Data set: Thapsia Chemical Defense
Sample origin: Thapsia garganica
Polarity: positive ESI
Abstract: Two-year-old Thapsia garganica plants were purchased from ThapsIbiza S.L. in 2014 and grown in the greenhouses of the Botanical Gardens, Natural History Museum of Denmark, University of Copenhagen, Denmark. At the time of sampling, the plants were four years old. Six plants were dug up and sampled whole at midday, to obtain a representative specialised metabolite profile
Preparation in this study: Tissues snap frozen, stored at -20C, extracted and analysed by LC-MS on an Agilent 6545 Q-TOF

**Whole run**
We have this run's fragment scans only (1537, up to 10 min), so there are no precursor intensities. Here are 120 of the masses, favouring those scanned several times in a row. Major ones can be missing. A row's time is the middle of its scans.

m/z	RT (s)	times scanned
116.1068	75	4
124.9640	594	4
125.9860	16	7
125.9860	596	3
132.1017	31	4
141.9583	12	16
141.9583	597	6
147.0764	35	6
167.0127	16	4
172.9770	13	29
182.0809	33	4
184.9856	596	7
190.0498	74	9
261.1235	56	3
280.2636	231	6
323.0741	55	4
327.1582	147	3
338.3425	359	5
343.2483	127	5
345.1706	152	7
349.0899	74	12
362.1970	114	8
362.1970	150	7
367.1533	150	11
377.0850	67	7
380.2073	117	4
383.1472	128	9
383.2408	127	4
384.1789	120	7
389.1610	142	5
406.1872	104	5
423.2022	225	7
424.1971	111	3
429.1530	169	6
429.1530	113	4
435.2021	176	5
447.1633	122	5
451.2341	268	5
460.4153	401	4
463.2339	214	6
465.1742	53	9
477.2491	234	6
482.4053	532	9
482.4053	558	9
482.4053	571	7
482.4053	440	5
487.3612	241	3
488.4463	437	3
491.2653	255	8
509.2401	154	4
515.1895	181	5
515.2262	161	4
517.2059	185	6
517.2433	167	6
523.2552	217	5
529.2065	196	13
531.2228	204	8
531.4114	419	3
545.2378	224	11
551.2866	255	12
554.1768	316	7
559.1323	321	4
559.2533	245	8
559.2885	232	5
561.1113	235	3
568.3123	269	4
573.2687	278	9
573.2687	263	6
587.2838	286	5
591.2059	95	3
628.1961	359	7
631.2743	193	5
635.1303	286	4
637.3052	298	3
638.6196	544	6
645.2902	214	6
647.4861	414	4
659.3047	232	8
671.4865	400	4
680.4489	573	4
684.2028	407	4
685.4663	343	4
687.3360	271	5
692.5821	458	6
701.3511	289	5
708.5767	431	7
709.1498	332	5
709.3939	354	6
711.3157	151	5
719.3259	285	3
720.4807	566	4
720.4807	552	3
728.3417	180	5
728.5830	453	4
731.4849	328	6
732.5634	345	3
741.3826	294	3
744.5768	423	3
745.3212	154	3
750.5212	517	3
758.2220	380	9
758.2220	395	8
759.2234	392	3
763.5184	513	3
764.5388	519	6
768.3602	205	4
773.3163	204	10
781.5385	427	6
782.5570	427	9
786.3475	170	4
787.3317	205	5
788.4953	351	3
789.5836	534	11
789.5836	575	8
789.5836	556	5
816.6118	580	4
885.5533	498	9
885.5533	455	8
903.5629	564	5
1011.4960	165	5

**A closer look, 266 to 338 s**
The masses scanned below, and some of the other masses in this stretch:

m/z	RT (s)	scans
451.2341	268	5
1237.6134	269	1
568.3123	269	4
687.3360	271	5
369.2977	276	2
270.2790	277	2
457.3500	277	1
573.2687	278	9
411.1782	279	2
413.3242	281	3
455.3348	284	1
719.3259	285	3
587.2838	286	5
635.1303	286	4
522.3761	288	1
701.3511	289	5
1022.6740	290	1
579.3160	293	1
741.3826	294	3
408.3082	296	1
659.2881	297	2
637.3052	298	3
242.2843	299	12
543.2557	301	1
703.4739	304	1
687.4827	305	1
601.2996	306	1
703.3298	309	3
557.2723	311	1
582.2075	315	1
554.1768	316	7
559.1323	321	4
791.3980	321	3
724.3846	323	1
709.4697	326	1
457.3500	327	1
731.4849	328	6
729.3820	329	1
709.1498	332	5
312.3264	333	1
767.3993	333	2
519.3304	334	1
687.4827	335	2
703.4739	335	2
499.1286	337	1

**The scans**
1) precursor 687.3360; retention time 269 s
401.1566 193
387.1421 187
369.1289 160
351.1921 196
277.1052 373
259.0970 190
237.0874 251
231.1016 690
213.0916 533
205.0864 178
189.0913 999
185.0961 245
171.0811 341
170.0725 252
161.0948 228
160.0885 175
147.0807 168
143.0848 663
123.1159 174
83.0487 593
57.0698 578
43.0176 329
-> Ion formula probably C35H52NaO12+. A better scan would help confirm this.
Annotated peaks: 43.0176 = C2H3O+; 57.0698 = C4H9+; 83.0487 = C5H7O+; 123.1159 = C9H15+; 143.0848 = C11H11+; 147.0807 = C10H11O+; 160.0885 = C11H12O+•; 161.0948 = C11H13O+; 170.0725 = C12H10O+•; 171.0811 = C12H11O+; 185.0961 = C13H13O+; 189.0913 = C12H13O2+; 205.0864 = C12H13O3+; 213.0916 = C14H13O2+; 231.1016 = C14H15O3+; 237.0874 = C14H14NaO2+; 259.0970 = C15H15O4+; 351.1921 = C21H28NaO3+

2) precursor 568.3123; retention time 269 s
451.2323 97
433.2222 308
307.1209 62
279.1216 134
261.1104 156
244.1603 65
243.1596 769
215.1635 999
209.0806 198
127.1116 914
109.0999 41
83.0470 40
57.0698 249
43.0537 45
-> C29H46NO10+; most likely C29H42O10 as [M+NH4]+. No structure assigned.
Chance of each structure for C29H42O10 [M+NH4]+: 0.43 Neohelmanthicin B, CC=C(C)C(=O)OC(c1cc(OC)c2c(c1)OCO2)C(C)OC(=O)C(C)(O)C(C)OC(=O)CCCCCCC; 0.57 none of these
Annotated peaks: 43.0537 = C3H7+; 57.0698 = C4H9+; 109.0999 = C8H13+; 127.1116 = C8H15O+; 209.0806 = C11H13O4+; 215.1635 = C12H23O3+; 243.1596 = C13H23O4+; 261.1104 = C15H17O4+; 279.1216 = C15H19O5+; 433.2222 = C24H33O7+; 451.2323 = C24H35O8+

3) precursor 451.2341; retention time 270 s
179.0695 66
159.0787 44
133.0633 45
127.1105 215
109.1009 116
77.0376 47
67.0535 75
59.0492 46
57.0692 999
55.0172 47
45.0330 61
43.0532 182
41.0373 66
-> Low-mass fragments fit 109.1009 C8H13+, 67.0535 C5H7+, 57.0692 C4H9+, 45.0330 C2H5O+, 43.0532 C3H7+. Formula candidates: C24H35O8+ 0.49; C25H31N4O4+ 0.18. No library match.

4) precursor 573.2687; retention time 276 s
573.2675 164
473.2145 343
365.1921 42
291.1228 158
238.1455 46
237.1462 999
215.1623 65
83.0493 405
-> [M+Na]+ of C29H42O10, probably Neohelmanthicin B, CC=C(C)C(=O)OC(c1cc(OC)c2c(c1)OCO2)C(C)OC(=O)C(C)(O)C(C)OC(=O)CCCCCCC. Likely class: Benzodioxoles.
Chance of each structure for C29H42O10 [M+Na]+: 0.70 Neohelmanthicin B, CC=C(C)C(=O)OC(c1cc(OC)c2c(c1)OCO2)C(C)OC(=O)C(C)(O)C(C)OC(=O)CCCCCCC; 0.30 none of these
Annotated peaks: 83.0493 = C5H7O+ from *C(=O)C(C)=CC; 215.1623 = C12H23O3+ from *C(C)(O)C(C)OC(=O)CCCCCCC; 237.1462 = C12H22NaO3+; 291.1228 = C16H19O5+ from *C(C)C(OC(=O)C(C)=CC)c1cc(OC)c2c(c1)OCO2; 365.1921 = C18H30NaO6+; 573.2675 = C29H42NaO10+ precursor

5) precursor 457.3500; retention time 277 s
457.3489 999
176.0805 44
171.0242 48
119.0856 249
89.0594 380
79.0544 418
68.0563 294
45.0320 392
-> C24H50NaO6+; most likely C24H50O6 as [M+Na]+. No structure assigned. Another ion of the same compound would help confirm this.
Annotated peaks: 79.0544 = C6H7+; 119.0856 = C9H11+; 457.3489 = C24H50NaO6+ precursor

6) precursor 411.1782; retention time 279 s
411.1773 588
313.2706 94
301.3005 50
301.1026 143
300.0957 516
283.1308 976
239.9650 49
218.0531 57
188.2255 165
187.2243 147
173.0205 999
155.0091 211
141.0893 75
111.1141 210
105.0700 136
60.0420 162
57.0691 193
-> Ion formula probably C22H28NaO6+. A better scan would help confirm this.
Annotated peaks: 57.0691 = C4H9+; 105.0700 = C8H9+; 141.0893 = C6H14NaO2+; 173.0205 = C8H6NaO3+; 300.0957 = C15H17NaO5+•; 301.1026 = C15H18NaO5+; 411.1773 = C22H28NaO6+ precursor

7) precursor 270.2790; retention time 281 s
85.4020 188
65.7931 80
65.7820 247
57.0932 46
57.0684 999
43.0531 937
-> The ion is C17H36NO+. A better scan would help confirm this.

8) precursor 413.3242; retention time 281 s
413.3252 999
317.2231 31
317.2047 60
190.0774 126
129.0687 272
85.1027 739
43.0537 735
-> Ion formula probably C22H46NaO5+. A better scan would help confirm this.

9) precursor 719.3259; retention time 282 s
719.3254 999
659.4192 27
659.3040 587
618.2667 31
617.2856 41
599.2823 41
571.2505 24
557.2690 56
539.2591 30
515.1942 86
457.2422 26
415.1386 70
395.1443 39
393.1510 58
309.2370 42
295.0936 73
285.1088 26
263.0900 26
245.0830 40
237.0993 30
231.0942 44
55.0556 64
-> Ion formula probably C35H52NaO14+.
Annotated peaks: 285.1088 = C15H18NaO4+; 295.0936 = C16H16NaO4+; 539.2591 = C29H40NaO8+; 557.2690 = C29H42NaO9+; 571.2505 = C29H40NaO10+; 719.3254 = C35H52NaO14+ precursor

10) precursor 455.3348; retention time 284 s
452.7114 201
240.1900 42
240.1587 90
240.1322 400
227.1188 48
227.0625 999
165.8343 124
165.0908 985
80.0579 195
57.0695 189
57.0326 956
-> Low-mass fragments fit 57.0695 C4H9+, 57.0326 C3H5O+. No confident formula. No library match.

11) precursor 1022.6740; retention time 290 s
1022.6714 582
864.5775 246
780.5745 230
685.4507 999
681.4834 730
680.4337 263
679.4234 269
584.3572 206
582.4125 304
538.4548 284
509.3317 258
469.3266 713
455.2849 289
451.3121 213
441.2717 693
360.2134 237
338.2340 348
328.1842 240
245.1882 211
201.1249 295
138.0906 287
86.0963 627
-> [M+H]+ of C52H91N7O13; probably Surfactin B, CC(C)CCCCCCCCC1CC(=O)NC(CCC(=O)O)C(=O)NC(CC(C)C)C(=O)NC(CC(C)C)C(=O)NC(C(C)C)C(=O)NC(CC(=O)O)C(=O)NC(CC(C)C)C(=O)NC(CC(C)C)C(=O)O1 or a near isomer.
Chance of each structure for C52H91N7O13 [M+H]+: 0.22 Surfactin B, CC(C)CCCCCCCCC1CC(=O)NC(CCC(=O)O)C(=O)NC(CC(C)C)C(=O)NC(CC(C)C)C(=O)NC(C(C)C)C(=O)NC(CC(=O)O)C(=O)NC(CC(C)C)C(=O)NC(CC(C)C)C(=O)O1; 0.16 Surfactin, CCCCCCCCCCCC1CC(=O)NC(CCC(=O)O)C(=O)NC(CC(C)C)C(=O)NC(CC(C)C)C(=O)NC(C(C)C)C(=O)NC(CC(=O)O)C(=O)NC(CC(C)C)C(=O)NC(CC(C)C)C(=O)O1; 0.07 CCC(C)C1NC(=O)C(CC(C)C)NC(=O)C(CC(=O)O)NC(=O)C(C(C)C)NC(=O)C(CC(C)C)NC(=O)C(CC(C)C)NC(=O)C(CCC(=O)O)NC(=O)CC(CCCCCCCCC(C)C)OC1=O; 0.05 CC(C)CCCCCCCCCC1CC(=O)NC(CC(=O)O)C(=O)NC(CC(C)C)C(=O)NC(CC(C)C)C(=O)NC(C(C)C)C(=O)NC(C(C)C)C(=O)NC(CCC(=O)O)C(=O)NC(CC(C)C)C(=O)O1; 0.04 CCC(C)CCCCCCCC1CC(=O)NC(CCC(=O)O)C(=O)NC(CC(C)C)C(=O)NC(CC(C)C)C(=O)NC(C(C)C)C(=O)NC(CC(=O)O)C(=O)NC(CC(C)C)C(=O)NC(CC(C)C)C(=O)O1; 0.46 none of these
Annotated peaks: 86.0963 = C5H12N+; 138.0906 = C8H12NO+; 201.1249 = C12H15N3+•; 681.4834 = C41H65N2O6+; 1022.6714 = C52H92N7O13+ precursor

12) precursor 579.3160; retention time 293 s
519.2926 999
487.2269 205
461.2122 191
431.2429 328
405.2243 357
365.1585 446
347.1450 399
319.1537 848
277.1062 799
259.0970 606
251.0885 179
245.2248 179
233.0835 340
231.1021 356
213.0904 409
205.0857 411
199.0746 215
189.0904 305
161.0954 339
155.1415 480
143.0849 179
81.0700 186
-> C31H47O10+; most likely C31H46O10 as [M+H]+. No structure assigned.
Annotated peaks: 81.0700 = C6H9+; 143.0849 = C11H11+; 161.0954 = C11H13O+; 189.0904 = C12H13O2+; 199.0746 = C13H11O2+; 205.0857 = C12H13O3+; 213.0904 = C14H13O2+; 231.1021 = C14H15O3+; 245.2248 = C18H29+; 259.0970 = C15H15O4+; 277.1062 = C15H17O5+; 319.1537 = C18H23O5+; 365.1585 = C19H25O7+; 405.2243 = C23H33O6+; 431.2429 = C25H35O6+; 519.2926 = C29H43O8+

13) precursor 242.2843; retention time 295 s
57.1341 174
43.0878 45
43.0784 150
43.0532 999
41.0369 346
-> The ion is C16H36N+. Likely class: Organonitrogen compounds.
Annotated peaks: 43.0532 = C3H7+

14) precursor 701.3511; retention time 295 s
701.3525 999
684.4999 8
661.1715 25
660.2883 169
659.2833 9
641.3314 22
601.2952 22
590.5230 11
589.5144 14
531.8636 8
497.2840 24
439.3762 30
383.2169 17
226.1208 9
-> Ion formula probably C36H54NaO12+.

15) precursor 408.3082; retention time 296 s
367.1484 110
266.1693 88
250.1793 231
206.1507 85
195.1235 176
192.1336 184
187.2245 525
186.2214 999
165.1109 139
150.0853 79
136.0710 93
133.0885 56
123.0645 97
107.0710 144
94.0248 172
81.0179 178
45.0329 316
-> Low-mass fragments fit 107.0710 C4H11O3+, 45.0329 C2H5O+. No confident formula. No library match.

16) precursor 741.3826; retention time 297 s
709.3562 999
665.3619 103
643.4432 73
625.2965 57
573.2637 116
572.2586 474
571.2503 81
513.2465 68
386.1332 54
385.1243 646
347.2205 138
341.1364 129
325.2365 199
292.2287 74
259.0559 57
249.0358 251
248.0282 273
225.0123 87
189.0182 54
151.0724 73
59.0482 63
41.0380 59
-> Ion formula probably C39H58NaO12+.
Annotated peaks: 41.0380 = C3H5+; 59.0482 = C3H7O+; 151.0724 = C7H12NaO2+; 248.0282 = C10H9NaO6+•; 249.0358 = C10H10NaO6+; 259.0559 = C12H12NaO5+; 625.2965 = C33H46NaO10+; 665.3619 = C37H54NaO9+; 709.3562 = C38H54NaO11+

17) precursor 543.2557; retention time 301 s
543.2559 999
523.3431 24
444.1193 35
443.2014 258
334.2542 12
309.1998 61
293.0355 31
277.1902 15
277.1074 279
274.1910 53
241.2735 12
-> C28H40NaO9+; most likely C28H40O9 as [M+Na]+. No structure assigned. A better scan would help confirm this.
Annotated peaks: 277.1074 = C15H17O5+; 443.2014 = C23H32NaO7+; 543.2559 = C28H40NaO9+ precursor

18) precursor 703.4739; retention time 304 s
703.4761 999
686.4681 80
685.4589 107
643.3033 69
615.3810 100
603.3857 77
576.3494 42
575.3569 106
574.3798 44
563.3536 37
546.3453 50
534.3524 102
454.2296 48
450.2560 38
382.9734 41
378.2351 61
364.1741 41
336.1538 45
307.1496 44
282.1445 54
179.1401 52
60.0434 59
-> Precursor loses H2O to 685.4589. Low-mass fragments fit 60.0434 C2H6NO+. No confident formula. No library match.

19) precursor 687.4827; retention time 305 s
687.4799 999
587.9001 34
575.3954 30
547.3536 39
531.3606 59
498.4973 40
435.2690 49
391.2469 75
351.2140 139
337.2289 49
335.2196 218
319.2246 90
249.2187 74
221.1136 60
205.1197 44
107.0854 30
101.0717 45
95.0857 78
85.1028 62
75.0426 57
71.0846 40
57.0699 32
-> Low-mass fragments fit 107.0854 C8H11+, 101.0717 C4H9N2O+, 95.0857 C7H11+, 71.0846 C5H11+, 57.0699 C4H9+. No confident formula. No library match.

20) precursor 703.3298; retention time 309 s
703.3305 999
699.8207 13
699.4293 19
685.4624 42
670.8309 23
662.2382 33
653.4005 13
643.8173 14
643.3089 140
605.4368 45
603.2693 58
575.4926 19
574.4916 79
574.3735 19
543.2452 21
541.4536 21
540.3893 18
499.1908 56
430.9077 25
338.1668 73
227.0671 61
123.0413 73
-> Ion formula probably C35H52NaO13+.
Annotated peaks: 123.0413 = C5H8NaO2+; 227.0671 = C12H12NaO3+; 338.1668 = C25H22O+•; 499.1908 = C25H32NaO9+; 543.2452 = C26H39O12+; 643.3089 = C33H48NaO11+; 703.3305 = C35H52NaO13+ precursor

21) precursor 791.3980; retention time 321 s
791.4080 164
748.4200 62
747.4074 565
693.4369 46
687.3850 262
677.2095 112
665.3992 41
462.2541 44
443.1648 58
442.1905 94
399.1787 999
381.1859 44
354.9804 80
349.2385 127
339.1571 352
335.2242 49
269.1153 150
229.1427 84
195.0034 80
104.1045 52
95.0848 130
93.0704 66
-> Precursor loses CO2 to 747.4074. Low-mass fragments fit 95.0848 C7H11+, 93.0704 C7H9+. No confident formula. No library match.

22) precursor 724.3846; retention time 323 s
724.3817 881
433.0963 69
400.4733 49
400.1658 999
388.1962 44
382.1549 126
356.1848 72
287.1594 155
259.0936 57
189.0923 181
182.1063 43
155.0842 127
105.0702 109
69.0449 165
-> Low-mass fragments fit 105.0702 C8H9+, 69.0449 C3H5N2+. No confident formula. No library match.

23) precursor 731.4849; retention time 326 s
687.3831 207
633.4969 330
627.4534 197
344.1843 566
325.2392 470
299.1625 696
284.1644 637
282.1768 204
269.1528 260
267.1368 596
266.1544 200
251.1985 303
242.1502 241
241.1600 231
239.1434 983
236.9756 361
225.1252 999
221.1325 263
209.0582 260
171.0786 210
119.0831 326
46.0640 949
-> Low-mass fragments fit 46.0640 C2H8N+. No confident formula. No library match.

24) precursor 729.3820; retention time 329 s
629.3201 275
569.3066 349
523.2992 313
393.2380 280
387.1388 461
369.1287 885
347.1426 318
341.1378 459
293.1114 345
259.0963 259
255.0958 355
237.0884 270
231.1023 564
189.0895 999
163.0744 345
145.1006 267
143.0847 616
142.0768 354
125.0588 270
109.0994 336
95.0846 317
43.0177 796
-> Ion formula probably C38H58NaO12+. A better scan would help confirm this.
Annotated peaks: 43.0177 = C2H3O+; 95.0846 = C7H11+; 125.0588 = C7H9O2+; 142.0768 = C11H10+•; 143.0847 = C11H11+; 145.1006 = C11H13+; 163.0744 = C10H11O2+; 231.1023 = C14H15O3+; 237.0884 = C14H14NaO2+; 259.0963 = C15H15O4+; 341.1378 = C20H21O5+; 347.1426 = C26H19O+; 393.2380 = C24H34NaO3+; 523.2992 = C30H44NaO6+

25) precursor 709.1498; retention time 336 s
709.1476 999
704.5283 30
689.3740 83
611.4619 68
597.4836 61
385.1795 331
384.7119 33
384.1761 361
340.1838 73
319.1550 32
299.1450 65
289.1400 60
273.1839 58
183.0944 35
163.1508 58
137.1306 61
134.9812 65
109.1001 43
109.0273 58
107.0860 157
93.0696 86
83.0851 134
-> Low-mass fragments fit 107.0860 C8H11+, 93.0696 C7H9+, 83.0851 C6H11+. Formula candidates: C31H30N2NaO16+ 0.10. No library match.

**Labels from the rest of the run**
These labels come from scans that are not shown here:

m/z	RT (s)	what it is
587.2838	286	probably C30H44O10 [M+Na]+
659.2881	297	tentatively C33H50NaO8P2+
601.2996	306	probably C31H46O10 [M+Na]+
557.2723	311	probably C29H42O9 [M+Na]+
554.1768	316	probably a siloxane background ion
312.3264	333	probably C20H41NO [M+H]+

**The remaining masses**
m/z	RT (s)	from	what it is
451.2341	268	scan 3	unlabelled
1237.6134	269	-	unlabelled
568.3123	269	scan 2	probably C29H42O10 [M+NH4]+
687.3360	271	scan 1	tentatively C35H52NaO12+
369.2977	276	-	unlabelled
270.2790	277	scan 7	probably C17H36NO+
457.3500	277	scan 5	probably C24H50O6 [M+Na]+
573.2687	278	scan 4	likely Neohelmanthicin B, C29H42O10 [M+Na]+
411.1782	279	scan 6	tentatively C22H28NaO6+
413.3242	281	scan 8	tentatively C22H46NaO5+
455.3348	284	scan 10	unlabelled
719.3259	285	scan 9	tentatively C35H52NaO14+
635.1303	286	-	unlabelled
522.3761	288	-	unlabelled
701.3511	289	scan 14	tentatively C36H54NaO12+
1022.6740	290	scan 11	likely Surfactin B or an isomer, C52H91N7O13 [M+H]+
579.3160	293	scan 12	probably C31H46O10 [M+H]+
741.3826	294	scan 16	tentatively C39H58NaO12+
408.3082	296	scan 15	unlabelled
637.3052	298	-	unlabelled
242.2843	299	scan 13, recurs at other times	C16H36N+ (perhaps background, or a peak's tail)
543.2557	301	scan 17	probably C28H40O9 [M+Na]+
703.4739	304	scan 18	unlabelled
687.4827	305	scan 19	unlabelled
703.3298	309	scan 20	tentatively C35H52NaO13+
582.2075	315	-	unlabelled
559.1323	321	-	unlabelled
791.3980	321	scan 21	unlabelled
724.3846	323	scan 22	unlabelled
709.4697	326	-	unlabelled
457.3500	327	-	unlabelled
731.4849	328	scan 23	unlabelled
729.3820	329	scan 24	tentatively C38H58NaO12+
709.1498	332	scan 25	unlabelled
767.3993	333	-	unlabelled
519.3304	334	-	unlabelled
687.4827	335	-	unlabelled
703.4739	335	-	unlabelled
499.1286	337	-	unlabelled